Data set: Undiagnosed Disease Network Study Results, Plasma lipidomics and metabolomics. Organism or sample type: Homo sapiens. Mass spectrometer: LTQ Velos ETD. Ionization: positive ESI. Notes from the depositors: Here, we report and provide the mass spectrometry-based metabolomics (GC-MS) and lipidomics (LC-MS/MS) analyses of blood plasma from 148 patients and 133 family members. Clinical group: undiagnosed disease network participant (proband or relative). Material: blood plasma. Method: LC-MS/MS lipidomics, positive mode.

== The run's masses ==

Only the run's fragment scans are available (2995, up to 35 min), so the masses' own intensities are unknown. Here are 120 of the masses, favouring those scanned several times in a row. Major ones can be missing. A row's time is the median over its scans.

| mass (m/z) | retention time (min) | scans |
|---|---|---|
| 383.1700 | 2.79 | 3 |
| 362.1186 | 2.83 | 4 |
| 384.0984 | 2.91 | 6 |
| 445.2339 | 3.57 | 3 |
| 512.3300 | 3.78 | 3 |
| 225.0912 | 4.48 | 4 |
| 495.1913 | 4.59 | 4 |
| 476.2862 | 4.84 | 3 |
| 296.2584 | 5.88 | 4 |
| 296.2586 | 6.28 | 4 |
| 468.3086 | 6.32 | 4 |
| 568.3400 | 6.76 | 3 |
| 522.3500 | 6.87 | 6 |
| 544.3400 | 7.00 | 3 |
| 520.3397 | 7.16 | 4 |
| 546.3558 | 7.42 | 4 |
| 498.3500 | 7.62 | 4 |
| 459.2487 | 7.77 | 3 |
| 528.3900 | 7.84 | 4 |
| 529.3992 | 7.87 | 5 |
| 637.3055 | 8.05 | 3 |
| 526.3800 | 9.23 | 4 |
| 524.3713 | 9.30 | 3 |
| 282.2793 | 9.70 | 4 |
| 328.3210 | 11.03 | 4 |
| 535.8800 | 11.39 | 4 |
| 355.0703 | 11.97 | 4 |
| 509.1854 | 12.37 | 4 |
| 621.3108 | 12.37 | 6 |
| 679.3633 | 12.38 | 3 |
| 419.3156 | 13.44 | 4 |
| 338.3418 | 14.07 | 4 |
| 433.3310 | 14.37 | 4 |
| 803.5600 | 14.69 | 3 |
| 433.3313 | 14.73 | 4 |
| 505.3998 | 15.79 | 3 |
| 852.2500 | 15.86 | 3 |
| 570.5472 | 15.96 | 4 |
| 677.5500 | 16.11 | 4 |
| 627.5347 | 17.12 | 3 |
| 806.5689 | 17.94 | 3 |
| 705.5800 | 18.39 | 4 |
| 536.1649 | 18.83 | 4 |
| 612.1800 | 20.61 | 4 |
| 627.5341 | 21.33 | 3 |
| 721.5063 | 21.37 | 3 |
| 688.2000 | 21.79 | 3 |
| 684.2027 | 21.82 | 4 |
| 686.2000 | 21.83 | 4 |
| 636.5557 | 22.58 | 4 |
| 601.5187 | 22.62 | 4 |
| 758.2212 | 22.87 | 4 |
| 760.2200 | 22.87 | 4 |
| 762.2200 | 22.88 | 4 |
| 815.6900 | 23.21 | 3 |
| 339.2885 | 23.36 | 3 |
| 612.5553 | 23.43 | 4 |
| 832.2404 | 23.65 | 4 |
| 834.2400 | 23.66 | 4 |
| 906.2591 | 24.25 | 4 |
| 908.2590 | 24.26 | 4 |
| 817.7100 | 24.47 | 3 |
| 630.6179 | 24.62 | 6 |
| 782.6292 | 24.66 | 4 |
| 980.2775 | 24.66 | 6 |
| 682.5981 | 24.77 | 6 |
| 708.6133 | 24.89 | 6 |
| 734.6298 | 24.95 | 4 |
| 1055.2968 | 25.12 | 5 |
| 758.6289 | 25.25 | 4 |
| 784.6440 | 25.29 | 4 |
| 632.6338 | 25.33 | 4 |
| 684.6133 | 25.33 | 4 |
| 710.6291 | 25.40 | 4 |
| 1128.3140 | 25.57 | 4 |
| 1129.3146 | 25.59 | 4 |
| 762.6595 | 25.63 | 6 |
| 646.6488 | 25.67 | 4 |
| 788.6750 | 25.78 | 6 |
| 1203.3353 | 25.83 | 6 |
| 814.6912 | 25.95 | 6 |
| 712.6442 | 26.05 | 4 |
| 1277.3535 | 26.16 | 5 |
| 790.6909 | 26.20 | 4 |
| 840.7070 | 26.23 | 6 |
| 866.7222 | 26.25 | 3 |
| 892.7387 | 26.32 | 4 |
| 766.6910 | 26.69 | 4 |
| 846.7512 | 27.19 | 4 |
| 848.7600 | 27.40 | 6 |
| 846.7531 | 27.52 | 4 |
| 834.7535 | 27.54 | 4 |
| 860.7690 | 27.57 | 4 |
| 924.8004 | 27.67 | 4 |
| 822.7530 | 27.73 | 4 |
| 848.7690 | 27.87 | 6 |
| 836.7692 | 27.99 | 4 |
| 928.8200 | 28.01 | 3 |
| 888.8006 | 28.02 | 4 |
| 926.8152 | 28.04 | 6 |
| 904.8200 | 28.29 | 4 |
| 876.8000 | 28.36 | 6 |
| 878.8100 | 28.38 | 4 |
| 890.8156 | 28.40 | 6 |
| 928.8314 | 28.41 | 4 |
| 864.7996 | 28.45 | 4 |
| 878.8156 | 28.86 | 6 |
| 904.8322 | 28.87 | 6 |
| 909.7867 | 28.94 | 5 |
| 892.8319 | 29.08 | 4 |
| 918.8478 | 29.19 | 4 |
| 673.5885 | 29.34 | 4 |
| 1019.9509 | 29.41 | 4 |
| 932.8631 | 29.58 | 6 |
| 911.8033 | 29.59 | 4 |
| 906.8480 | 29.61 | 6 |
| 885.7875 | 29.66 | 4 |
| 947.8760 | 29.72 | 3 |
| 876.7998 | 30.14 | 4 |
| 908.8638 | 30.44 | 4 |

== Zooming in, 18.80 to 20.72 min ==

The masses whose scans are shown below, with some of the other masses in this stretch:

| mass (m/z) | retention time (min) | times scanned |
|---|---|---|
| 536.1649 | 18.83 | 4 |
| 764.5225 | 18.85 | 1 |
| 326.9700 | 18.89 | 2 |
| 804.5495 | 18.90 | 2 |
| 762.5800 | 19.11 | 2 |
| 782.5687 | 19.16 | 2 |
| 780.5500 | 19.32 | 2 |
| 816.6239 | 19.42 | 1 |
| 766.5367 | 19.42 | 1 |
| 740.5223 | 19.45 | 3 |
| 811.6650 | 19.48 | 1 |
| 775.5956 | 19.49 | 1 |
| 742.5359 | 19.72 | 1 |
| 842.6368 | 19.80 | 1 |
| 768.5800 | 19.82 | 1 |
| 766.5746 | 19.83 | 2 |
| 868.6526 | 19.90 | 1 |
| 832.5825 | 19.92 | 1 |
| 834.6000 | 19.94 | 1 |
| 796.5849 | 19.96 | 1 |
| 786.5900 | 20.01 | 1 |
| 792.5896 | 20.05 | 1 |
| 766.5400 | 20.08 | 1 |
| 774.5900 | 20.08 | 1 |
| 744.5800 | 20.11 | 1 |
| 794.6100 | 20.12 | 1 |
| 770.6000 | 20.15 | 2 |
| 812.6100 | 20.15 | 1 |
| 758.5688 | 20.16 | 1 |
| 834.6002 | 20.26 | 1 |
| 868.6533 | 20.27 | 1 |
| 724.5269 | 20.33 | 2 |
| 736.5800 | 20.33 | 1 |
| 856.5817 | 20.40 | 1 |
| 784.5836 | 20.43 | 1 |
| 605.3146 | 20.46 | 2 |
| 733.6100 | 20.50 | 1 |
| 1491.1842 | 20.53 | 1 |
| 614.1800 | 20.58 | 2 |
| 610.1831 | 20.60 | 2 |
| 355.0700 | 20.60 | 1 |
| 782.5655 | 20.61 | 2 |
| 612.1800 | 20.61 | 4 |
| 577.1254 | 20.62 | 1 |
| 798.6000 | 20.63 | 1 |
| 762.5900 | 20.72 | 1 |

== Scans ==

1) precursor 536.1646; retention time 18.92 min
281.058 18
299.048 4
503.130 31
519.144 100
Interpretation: Likely siloxane background ion. This scan alone may not settle the call.

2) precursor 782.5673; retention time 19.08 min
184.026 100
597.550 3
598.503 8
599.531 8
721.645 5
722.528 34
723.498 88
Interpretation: Composition C44H81NO8P+; not identified further. This scan alone may not settle the call.
Fragment ions:
- 723.498 C41H72O8P+ loss of C3H9N
- 722.528 C42H75O7P+•

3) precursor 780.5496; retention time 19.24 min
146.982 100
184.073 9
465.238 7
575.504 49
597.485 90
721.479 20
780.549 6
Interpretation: C42H80NNaO8P+; most likely C42H80NO8P as [M+Na]+. No structure assigned. Class: Glycerophospholipids.
Fragment ions:
- 780.549 C42H80NNaO8P+ (precursor)
- 721.479 C39H71NaO8P+ loss of C3H9N
- 465.238 C23H39NaO6P+
- 146.982 C2H5NaO4P+

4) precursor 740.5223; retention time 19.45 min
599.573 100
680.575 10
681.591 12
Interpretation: Composition C41H75NO8P+; not identified further. This scan alone may not settle the call. Some main peaks are unassigned, so the spectrum may be mixed.

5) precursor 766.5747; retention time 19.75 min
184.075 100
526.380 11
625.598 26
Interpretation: Tentative composition C44H81NO7P+. Class: Glycerophospholipids.
Fragment ions:
- 526.380 C30H55O5P+•
- 184.075 C12H10NO+

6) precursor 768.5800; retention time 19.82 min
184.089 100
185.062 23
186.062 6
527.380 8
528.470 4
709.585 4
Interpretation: Tentative composition C44H81NO7P+. What was isolated is the M+2 isotope of that ion.

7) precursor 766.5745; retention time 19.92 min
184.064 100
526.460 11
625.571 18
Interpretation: Likely the lipid PC 36:3 (C44H82NO8P, [M+H-H2O]+).
Fragment ions:
- 526.460 C35H60NO2+

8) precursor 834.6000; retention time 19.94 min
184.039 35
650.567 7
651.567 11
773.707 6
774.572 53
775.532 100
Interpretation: Tentative composition C48H85NO8P+. This scan alone may not settle the call.

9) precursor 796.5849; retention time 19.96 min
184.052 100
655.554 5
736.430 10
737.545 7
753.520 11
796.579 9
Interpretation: Likely the lipid PE 40:4 (C45H82NO8P, [M+H]+).
Fragment ions:
- 796.579 C45H83NO8P+ (precursor)
- 737.545 C43H78O7P+ loss of C2H5NO

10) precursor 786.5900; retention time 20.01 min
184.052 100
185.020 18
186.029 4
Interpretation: A weak lead: PC 36:3, C44H82NO8P, [M+H]+. What was isolated is the M+2 isotope of that ion.

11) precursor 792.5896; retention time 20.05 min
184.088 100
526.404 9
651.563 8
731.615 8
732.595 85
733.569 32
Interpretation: Likely the lipid PC 38:4 (C46H84NO8P, [M+H-H2O]+).

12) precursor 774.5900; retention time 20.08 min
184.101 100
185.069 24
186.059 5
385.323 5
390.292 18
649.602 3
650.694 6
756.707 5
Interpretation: Tentative composition C46H80NO8+. This scan alone may not settle the call. Some main peaks are unassigned, so the spectrum may be mixed.

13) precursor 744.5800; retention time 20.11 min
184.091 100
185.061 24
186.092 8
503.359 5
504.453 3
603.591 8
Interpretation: Tentative composition C42H81NO7P+. What was isolated is the M+2 isotope of that ion.

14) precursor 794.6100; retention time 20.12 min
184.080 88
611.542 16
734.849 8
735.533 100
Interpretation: Tentative composition C46H85NO7P+. This scan alone may not settle the call.
Fragment ions:
- 735.533 C43H76O7P+ loss of C3H9N
- 611.542 C41H71O3+ loss of C5H14NO4P

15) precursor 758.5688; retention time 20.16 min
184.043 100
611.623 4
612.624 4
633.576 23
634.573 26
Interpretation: Tentative composition C42H81NO8P+.

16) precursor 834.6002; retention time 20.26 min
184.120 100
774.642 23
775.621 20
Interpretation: Tentative composition C48H85NO8P+. Some main peaks are unassigned, so the spectrum may be mixed.

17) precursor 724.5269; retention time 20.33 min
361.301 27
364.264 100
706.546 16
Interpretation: Tentative composition C41H75NO7P+. Class: Glycerophospholipids. This scan alone may not settle the call.
Fragment ions:
- 364.264 C25H34NO+

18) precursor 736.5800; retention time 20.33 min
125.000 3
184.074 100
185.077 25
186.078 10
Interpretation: A weak lead: PC O-32:0;O, C40H82NO8P, [M+H]+.
Fragment ions:
- 184.074 C5H15NO4P+

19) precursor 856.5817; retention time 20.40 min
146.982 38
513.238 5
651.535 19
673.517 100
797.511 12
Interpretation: A weak lead: PC 40:6, C48H84NO8P, [M+Na]+.
Fragment ions:
- 797.511 C45H75NaO8P+ loss of C3H9N
- 513.238 C27H39NaO6P+
- 146.982 C2H5NaO4P+

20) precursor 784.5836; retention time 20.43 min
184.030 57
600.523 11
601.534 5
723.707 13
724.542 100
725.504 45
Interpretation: Tentative composition C44H83NO8P+.
Fragment ions:
- 724.542 C42H77O7P+•

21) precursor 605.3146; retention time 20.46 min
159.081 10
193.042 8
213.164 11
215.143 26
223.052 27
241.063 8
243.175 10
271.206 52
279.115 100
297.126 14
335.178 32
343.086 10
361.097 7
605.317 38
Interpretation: [M+H]+ of Bis (2,4-di-tert-butylphenyl) pentaerythritol diphosphite (C33H50O6P2); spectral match. CC(C)(C)c1ccc(OP2OCC3(CO2)COP(Oc2ccc(C(C)(C)C)cc2C(C)(C)C)OC3)c(C(C)(C)C)c1.
Fragment ions:
- 605.317 C33H51O6P2+ (precursor)
- 335.178 C19H28O3P+
- 279.115 C15H20O3P+
- 271.206 C19H27O+
- 243.175 C17H23O+
- 223.052 C11H12O3P+
- 215.143 C15H19O+
- 213.164 C16H21+
- 159.081 C11H11O+

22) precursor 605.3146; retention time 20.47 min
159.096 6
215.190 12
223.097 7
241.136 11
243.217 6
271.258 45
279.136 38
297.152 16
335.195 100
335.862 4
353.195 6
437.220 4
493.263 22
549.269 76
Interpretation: Composition C33H51O6P2+; not identified further. This scan alone may not settle the call.

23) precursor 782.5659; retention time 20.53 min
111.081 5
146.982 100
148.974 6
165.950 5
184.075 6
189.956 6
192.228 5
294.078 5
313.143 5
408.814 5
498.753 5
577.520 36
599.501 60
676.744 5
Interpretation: Lipid PC 34:1 (C42H82NO8P, [M+Na]+); chains and positions are not fixed.
Fragment ions:
- 577.520 C37H69O4+
- 313.143 C19H21O4+
- 184.075 C12H10NO+
- 146.982 C2H5NaO4P+
- 111.081 C7H11O+

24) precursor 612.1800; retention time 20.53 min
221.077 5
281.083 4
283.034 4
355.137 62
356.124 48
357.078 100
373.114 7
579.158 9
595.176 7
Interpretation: Likely siloxane background ion. This scan alone may not settle the call.

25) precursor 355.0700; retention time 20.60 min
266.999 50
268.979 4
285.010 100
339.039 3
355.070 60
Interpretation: Likely siloxane background ion.

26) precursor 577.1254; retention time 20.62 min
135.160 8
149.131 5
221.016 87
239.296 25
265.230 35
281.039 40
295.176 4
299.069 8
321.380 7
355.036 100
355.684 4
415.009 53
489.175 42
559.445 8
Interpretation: Likely siloxane background ion. This scan alone may not settle the call.

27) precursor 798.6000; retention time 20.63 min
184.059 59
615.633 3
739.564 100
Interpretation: Tentative composition C45H85NO8P+. This scan alone may not settle the call.
Fragment ions:
- 739.564 C43H80O7P+ loss of C2H5NO

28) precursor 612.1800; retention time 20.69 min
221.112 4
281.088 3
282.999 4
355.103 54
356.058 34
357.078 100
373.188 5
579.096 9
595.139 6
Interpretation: Likely siloxane background ion. This scan alone may not settle the call.

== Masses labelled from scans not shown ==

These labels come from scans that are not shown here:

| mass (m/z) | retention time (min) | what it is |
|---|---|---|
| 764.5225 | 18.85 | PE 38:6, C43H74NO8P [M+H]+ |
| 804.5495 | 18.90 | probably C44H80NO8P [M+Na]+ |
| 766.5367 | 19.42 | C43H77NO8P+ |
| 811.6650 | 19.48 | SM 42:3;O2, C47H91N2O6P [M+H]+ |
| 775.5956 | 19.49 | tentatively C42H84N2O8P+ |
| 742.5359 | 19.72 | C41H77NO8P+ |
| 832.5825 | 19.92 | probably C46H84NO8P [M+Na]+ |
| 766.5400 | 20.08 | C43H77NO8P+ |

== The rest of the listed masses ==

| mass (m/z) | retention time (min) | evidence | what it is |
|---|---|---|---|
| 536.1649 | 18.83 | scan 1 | probably a siloxane background ion |
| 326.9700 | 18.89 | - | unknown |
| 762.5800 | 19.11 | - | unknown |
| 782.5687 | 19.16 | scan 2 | probably C44H81NO8P+ |
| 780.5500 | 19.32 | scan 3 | probably C42H80NO8P [M+Na]+ |
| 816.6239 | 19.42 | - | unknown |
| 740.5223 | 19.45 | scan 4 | probably C41H75NO8P+ (the spectrum may be mixed) |
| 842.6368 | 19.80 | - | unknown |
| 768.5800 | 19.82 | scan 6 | perhaps an isotope peak of C44H81NO7P+ |
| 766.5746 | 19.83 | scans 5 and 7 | likely PC 36:3, C44H82NO8P [M+H-H2O]+ |
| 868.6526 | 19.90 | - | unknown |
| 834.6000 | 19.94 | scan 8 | tentatively C48H85NO8P+ |
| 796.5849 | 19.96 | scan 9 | likely PE 40:4, C45H82NO8P [M+H]+ |
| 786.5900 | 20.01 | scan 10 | perhaps an isotope peak of C44H83NO8P+ |
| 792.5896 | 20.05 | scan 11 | likely PC 38:4, C46H84NO8P [M+H-H2O]+ |
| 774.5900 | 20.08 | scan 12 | tentatively C46H80NO8+ (the spectrum may be mixed) |
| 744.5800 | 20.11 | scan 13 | perhaps an isotope peak of C42H81NO7P+ |
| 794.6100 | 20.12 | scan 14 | tentatively C46H85NO7P+ |
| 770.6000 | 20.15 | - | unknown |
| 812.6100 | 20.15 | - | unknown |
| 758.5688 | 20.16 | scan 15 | tentatively C42H81NO8P+ |
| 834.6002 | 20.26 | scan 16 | tentatively C48H85NO8P+ (the spectrum may be mixed) |
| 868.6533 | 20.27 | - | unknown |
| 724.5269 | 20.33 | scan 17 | tentatively C41H75NO7P+ |
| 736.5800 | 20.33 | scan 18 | tentatively PC O-32:0;O, C40H82NO8P [M+H]+ |
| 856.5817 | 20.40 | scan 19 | tentatively PC 40:6, C48H84NO8P [M+Na]+ |
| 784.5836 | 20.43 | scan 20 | tentatively C44H83NO8P+ |
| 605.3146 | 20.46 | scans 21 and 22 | putatively Bis (2,4-di-tert-butylphenyl) pentaerythritol diphosphite, C33H50O6P2 [M+H]+, usually a lab contaminant |
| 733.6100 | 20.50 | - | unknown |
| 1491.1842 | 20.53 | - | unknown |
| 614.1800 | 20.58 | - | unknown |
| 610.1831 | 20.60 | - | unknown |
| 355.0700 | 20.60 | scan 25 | probably a siloxane background ion |
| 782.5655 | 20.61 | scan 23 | PC 34:1, C42H82NO8P [M+Na]+ |
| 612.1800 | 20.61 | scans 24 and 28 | probably a siloxane background ion |
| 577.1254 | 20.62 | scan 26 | probably a siloxane background ion |
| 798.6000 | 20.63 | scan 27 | tentatively C45H85NO8P+ |
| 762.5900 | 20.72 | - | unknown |